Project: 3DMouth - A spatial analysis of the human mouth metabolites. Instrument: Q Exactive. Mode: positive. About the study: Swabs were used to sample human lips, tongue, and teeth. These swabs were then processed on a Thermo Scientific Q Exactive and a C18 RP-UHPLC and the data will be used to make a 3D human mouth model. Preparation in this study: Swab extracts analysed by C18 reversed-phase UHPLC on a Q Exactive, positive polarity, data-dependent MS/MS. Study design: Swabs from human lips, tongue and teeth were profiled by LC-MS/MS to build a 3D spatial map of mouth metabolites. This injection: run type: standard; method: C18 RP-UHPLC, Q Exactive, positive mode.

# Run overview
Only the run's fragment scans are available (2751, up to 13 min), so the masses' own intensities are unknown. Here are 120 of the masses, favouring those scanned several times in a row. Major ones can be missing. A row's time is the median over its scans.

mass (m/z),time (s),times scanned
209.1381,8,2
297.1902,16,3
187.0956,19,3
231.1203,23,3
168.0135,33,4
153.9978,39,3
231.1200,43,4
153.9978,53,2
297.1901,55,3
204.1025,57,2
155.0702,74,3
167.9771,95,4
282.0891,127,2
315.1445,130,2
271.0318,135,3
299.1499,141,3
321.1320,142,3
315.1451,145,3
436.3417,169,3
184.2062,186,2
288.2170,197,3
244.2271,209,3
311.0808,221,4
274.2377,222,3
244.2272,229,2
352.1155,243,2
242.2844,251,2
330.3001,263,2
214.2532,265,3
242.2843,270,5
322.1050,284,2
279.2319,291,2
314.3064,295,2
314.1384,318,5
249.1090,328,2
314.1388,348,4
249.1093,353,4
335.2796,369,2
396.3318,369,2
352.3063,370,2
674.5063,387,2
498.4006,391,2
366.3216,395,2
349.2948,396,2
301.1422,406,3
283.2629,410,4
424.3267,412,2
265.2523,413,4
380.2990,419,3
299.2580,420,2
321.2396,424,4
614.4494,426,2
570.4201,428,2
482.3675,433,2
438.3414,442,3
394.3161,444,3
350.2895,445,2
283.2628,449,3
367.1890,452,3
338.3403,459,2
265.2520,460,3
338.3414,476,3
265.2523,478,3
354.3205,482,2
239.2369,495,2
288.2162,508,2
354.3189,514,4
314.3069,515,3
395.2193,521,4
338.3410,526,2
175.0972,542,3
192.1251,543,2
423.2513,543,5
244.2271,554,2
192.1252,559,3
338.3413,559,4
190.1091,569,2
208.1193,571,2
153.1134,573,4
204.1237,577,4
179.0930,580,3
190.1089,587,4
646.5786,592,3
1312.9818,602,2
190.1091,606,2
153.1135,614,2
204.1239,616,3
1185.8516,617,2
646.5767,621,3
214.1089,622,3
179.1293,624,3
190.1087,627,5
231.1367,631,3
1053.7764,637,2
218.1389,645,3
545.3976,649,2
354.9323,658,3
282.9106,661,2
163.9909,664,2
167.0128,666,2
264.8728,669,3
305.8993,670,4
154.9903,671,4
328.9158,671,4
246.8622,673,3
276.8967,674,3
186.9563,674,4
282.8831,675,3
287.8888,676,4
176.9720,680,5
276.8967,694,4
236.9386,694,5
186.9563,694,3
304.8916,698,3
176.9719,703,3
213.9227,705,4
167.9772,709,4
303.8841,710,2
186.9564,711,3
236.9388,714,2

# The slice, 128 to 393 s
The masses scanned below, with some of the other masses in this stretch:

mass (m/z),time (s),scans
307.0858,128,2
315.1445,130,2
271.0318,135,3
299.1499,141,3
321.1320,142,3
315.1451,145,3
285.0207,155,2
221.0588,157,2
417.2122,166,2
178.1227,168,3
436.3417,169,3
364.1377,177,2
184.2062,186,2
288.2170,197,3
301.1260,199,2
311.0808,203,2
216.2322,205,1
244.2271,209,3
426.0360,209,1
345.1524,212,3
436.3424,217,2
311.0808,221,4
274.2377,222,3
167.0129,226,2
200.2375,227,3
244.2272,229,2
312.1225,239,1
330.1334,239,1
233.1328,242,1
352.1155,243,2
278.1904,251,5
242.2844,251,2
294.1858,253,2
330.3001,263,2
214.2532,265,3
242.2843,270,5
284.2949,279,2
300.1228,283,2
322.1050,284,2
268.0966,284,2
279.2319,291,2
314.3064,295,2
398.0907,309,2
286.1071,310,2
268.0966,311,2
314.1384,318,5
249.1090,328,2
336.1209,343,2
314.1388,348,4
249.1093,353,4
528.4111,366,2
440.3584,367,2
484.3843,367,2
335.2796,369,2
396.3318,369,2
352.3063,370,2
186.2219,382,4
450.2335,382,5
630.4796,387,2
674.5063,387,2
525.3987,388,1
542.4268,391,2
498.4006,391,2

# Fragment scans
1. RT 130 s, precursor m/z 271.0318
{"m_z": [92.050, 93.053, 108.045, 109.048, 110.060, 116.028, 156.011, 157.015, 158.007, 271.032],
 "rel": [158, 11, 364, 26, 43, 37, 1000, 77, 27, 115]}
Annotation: [M+H]+ of sulfamethizole (C9H10N4O2S2); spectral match. Cc1nnc(NS(=O)(=O)c2ccc(N)cc2)s1

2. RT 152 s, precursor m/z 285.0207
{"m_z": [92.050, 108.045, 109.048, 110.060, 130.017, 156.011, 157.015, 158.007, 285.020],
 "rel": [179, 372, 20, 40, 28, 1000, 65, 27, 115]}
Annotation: C10H9ClN4O2S, seen as [M+H]+. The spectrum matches Sulfachloropyridazine, Nc1ccc(S(=O)(=O)Nc2ccc(Cl)nn2)cc1 (MSI level 2). Could also be Sulfaclozine (Nc1ccc(S(=O)(=O)Nc2cncc(Cl)n2)cc1).

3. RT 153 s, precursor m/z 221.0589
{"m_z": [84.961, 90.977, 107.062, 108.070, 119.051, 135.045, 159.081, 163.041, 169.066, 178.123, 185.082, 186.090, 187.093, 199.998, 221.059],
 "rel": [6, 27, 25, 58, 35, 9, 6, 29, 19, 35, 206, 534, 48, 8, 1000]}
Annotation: Ion C10H10ClN4+, likely [M+H]+ of C10H9ClN4; structure open.
Ranked candidates for C10H9ClN4 [M+H]+: 4-N-(5-chloropyrimidin-2-yl)benzene-1,4-diamine, Nc1ccc(Nc2ncc(Cl)cn2)cc1 (27%) | Nc1ccc(Nc2nccc(Cl)n2)cc1 (in silico) (12%) | 4-N-(6-chloropyridazin-3-yl)benzene-1,4-diamine, Nc1ccc(Nc2ccc(Cl)nn2)cc1 (3%) | none of these (58%)

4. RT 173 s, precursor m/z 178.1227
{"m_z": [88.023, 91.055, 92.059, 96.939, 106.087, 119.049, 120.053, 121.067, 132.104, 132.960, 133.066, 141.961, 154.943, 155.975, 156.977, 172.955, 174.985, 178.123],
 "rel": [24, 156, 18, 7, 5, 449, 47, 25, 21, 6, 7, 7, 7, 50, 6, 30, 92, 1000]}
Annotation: The ion is C11H16NO+.

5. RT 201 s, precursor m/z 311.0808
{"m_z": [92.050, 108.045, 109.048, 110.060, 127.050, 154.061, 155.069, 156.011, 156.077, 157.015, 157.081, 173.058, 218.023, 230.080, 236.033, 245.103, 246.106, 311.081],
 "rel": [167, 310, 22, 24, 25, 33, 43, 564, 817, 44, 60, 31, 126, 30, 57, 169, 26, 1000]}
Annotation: Sulfadimethoxine, C12H14N4O4S, [M+H]+, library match (level 2). SMILES c1(OC)cc(NS(=O)(=O)c2ccc(N)cc2)nc(OC)n1 Could also be Sulfadoxine (COc1ncnc(NS(=O)(=O)c2ccc(N)cc2)c1OC). Compound class: Benzenoids / Benzene and substituted derivatives.

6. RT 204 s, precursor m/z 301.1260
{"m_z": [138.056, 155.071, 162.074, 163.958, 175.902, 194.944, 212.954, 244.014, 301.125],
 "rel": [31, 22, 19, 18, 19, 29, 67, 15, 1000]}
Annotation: No formula scored well. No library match.

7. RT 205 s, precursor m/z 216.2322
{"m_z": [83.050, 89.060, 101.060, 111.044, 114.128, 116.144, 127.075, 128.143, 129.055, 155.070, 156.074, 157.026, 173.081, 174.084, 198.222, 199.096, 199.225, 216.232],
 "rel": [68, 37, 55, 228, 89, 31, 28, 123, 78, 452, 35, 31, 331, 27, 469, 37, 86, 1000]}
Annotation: Losses from the precursor: H2O to 198.222. Fragments with one fitting formula: 128.143 C8H18N+, 116.144 C7H18N+, 114.128 C7H16N+. No formula scored well. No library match.

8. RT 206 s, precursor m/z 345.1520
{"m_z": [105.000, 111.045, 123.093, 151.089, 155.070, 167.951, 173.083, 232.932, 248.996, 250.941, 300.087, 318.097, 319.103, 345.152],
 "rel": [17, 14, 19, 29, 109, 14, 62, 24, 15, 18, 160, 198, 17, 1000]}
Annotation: The ion is C14H26NaO8+. This ion alone may not settle the call.

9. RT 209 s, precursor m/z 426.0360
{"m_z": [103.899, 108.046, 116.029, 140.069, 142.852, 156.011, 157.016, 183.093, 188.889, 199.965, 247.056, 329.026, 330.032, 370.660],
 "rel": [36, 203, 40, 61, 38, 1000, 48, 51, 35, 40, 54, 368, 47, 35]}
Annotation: Ion C15H16N5O4S3+, likely [M+H]+ of C15H15N5O4S3; structure open.
Ranked candidates for C15H15N5O4S3 [M+H]+: Cc1nnc(NS(=O)(=O)c2ccc(NS(=O)(=O)c3ccc(N)cc3)cc2)s1 (in silico) (22%) | none of these (78%)

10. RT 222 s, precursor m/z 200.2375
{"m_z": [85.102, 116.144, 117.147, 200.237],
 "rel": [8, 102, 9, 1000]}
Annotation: The ion is C13H30N+. Likely class: Organonitrogen compounds.

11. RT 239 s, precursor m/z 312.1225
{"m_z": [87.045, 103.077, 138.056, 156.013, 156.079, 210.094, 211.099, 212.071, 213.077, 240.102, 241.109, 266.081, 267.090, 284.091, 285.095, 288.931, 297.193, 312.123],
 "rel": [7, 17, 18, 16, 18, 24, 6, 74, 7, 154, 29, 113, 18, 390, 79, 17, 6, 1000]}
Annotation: Ion C18H18NO4+, likely [M+H]+ of C18H17NO4; structure open.

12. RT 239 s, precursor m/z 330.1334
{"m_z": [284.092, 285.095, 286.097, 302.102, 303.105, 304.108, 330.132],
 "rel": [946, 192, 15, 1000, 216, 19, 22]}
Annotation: Ion C18H20NO5+, likely [M+H]+ of C18H19NO5; structure open.

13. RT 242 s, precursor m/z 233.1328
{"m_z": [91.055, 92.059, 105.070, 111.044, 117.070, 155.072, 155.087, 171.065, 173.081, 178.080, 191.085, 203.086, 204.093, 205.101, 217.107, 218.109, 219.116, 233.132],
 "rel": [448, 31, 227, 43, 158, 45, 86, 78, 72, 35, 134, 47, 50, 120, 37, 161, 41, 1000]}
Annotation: The ion is C18H17+.
Ranked candidates: C=CC=C1c2ccccc2CCc2ccccc21 as [M+H]+ (11%) | OCCC=C1c2ccccc2CCc2ccccc21 as [M+H-H2O]+ (3%) | none of these (86%)

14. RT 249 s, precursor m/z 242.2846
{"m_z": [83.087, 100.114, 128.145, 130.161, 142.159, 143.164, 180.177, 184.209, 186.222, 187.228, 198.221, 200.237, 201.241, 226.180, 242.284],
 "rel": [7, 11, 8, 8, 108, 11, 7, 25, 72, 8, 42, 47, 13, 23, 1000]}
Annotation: The ion is C16H36N+.

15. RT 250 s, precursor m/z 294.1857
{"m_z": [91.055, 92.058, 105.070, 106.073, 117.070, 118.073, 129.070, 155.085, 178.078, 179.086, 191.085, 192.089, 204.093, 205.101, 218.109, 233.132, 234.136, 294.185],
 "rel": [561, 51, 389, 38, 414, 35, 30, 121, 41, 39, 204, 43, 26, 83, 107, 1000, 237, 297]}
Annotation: The ion is C20H24NO+. Likely class: Dibenzocycloheptenes.

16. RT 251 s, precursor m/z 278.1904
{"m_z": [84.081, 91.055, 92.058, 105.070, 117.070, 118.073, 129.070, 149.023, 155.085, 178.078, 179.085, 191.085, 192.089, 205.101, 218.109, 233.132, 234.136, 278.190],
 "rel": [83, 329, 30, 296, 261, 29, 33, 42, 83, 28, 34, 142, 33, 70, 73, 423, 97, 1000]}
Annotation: The ion is C20H24N+. Likely class: Dibenzocycloheptenes.

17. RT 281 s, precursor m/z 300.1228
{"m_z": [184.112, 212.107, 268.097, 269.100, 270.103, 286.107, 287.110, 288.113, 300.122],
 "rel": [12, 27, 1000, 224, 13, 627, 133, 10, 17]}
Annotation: Ion C17H18NO4+, likely [M+H]+ of C17H17NO4; structure open. Likely class: Coumarins and derivatives.
Ranked candidates for C17H17NO4 [M+H]+: COC(=O)c1cc2cc3c4c(c2oc1=O)CCCN4CCC3 (in silico) (20%) | none of these (80%)

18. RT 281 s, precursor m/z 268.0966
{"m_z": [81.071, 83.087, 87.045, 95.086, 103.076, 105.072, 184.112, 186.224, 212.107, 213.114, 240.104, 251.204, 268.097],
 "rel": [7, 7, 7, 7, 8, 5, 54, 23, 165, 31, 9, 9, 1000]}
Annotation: The ion is C16H14NO3+. Likely class: Coumarins and derivatives.

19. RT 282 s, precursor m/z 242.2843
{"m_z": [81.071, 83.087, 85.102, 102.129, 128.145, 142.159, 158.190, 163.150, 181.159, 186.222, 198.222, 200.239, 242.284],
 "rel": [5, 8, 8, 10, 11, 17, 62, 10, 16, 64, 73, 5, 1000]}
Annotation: The ion is C16H36N+.

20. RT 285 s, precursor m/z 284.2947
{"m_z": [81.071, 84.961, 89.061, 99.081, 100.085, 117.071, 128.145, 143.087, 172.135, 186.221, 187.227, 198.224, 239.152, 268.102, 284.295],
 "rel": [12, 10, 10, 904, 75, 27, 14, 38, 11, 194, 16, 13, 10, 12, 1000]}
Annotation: Ion C18H38NO+, likely [M+H]+ of C18H37NO; structure open.

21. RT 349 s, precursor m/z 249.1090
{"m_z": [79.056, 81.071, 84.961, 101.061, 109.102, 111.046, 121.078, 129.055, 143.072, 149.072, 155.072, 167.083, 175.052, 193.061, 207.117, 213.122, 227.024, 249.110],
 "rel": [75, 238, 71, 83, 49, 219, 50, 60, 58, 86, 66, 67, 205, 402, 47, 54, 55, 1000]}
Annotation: Ion formula probably C12H18NaO4+. A better scan would help confirm this.

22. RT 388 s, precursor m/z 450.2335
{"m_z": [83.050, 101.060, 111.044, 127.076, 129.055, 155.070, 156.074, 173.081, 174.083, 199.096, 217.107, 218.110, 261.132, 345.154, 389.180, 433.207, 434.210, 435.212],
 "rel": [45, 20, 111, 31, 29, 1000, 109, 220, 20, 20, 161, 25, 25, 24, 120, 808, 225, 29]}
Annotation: Losses from the precursor: NH3 to 433.207. [M+NH4]+ of C20H32O10, probably 1,4,7,14,17,20-hexaoxacyclohexacosane-8,13,21,26-tetrone, O=C1CCCCC(=O)OCCOCCOC(=O)CCCCC(=O)OCCOCCO1. Likely class: Carboxylic acids and derivatives.
Ranked candidates for C20H32O10 [M+NH4]+: 1,4,7,14,17,20-hexaoxacyclohexacosane-8,13,21,26-tetrone, O=C1CCCCC(=O)OCCOCCOC(=O)CCCCC(=O)OCCOCCO1 (74%) | none of these (26%)

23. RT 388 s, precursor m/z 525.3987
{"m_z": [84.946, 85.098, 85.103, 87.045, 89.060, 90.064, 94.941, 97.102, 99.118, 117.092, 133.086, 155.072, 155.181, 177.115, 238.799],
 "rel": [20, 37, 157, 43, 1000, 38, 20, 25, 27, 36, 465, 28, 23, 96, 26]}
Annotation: [M+H]+ of C27H56O9; a weak lead is CCCCCCCCCCCOCCOCCOCCOCCOCCOCCOCCOCCO or something close to it. Likely class: Organooxygen compounds.

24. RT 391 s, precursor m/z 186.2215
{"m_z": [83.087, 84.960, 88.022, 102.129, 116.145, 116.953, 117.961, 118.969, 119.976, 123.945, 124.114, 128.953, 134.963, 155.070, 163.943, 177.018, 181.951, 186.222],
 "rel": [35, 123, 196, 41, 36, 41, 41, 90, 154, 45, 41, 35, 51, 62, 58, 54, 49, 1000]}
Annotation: The ion is C12H28N+. Possibly formed in the source.

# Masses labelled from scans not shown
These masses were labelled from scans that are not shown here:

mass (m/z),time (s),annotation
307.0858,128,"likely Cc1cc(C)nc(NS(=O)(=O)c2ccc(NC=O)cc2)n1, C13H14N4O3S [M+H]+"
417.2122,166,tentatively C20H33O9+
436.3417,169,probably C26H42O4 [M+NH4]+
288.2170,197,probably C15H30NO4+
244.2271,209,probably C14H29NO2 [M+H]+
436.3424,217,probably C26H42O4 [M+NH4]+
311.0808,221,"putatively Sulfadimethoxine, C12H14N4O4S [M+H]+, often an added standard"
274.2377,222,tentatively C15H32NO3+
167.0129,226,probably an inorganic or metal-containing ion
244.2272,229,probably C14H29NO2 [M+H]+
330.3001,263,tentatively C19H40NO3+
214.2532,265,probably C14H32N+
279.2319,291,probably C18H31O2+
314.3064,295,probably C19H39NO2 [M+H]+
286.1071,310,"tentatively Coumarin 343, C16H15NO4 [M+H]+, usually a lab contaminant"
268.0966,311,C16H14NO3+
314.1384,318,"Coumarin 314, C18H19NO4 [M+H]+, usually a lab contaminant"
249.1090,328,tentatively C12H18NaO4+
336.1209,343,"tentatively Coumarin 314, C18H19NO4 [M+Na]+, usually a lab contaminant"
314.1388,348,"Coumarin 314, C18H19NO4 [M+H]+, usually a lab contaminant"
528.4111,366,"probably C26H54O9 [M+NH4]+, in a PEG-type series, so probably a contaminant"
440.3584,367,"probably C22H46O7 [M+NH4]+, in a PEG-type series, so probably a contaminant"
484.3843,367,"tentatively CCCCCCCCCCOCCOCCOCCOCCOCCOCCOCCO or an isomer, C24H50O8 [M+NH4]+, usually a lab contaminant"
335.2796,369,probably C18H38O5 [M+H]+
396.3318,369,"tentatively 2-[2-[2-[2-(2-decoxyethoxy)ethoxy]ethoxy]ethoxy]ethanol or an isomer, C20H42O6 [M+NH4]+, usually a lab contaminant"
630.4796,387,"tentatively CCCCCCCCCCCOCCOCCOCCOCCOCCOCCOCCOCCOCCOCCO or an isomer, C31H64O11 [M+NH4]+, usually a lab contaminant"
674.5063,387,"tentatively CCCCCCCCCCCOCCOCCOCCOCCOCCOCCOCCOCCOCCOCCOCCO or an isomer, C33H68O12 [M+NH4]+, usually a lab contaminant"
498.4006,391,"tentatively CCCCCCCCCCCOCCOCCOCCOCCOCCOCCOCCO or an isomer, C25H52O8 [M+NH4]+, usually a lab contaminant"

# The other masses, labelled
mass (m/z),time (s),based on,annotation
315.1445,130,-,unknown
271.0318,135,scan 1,"putatively sulfamethizole, C9H10N4O2S2 [M+H]+, often an added standard"
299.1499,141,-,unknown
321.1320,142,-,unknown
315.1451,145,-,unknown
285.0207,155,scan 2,"putatively Sulfachloropyridazine or an isomer, C10H9ClN4O2S [M+H]+, often an added standard"
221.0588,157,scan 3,probably C10H9ClN4 [M+H]+
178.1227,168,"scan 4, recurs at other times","C11H16NO+ (perhaps background, or a peak's tail)"
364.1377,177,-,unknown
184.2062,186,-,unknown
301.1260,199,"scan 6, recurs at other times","unknown (perhaps background, or a peak's tail)"
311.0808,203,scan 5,"putatively Sulfadimethoxine or an isomer, C12H14N4O4S [M+H]+, often an added standard"
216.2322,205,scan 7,unknown
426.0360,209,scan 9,probably C15H15N5O4S3 [M+H]+
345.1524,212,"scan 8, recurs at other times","probably C14H26NaO8+ (perhaps background, or a peak's tail)"
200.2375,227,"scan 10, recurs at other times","C13H30N+ (perhaps background, or a peak's tail)"
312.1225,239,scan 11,probably C18H17NO4 [M+H]+
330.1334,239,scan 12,probably C18H19NO5 [M+H]+
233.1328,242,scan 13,C18H17+
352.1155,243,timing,probably [M+Na]+ of the molecule that gives 330.1334 (C18H19NO5)
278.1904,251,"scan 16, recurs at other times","C20H24N+ (perhaps background, or a peak's tail)"
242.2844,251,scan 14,C16H36N+
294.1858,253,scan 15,C20H24NO+
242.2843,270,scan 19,C16H36N+
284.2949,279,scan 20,probably C18H37NO [M+H]+
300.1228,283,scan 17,probably C17H17NO4 [M+H]+
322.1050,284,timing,probably [M+Na]+ of the molecule that gives 300.1228 (C17H17NO4)
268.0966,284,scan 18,C16H14NO3+
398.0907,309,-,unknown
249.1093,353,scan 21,tentatively C12H18NaO4+
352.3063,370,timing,probably [M+NH4]+ of the molecule that gives 335.2796 (C18H38O5)
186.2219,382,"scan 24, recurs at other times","probably C12H28N+ (perhaps background, or a peak's tail)"
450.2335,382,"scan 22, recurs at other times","likely 1,4,7,14,17,20-hexaoxacyclohexacosane-8,13,21,26-tetrone, C20H32O10 [M+NH4]+, usually a lab contaminant (perhaps background, or a peak's tail)"
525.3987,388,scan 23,"tentatively CCCCCCCCCCCOCCOCCOCCOCCOCCOCCOCCOCCO or an isomer, C27H56O9 [M+H]+, usually a lab contaminant"
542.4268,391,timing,"probably [M+NH4]+ of the molecule that gives 525.3987 (tentatively CCCCCCCCCCCOCCOCCOCCOCCOCCOCCOCCOCCO or an isomer), usually a lab contaminant"

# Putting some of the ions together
- At 239 s, 2 masses probably come from one molecule, C18H19NO5: 330.1334 [M+H]+ and 352.1155 [M+Na]+.
- At 283 s, 2 masses probably come from one molecule, C17H17NO4: 300.1228 [M+H]+ and 322.1050 [M+Na]+.
- At 369 s, 2 masses probably come from one molecule, C18H38O5: 335.2796 [M+H]+ and 352.3063 [M+NH4]+.
- At 388 s, 2 masses probably come from one molecule, tentatively CCCCCCCCCCCOCCOCCOCCOCCOCCOCCOCCOCCO or an isomer (C27H56O9), usually a lab contaminant: 525.3987 [M+H]+ and 542.4268 [M+NH4]+.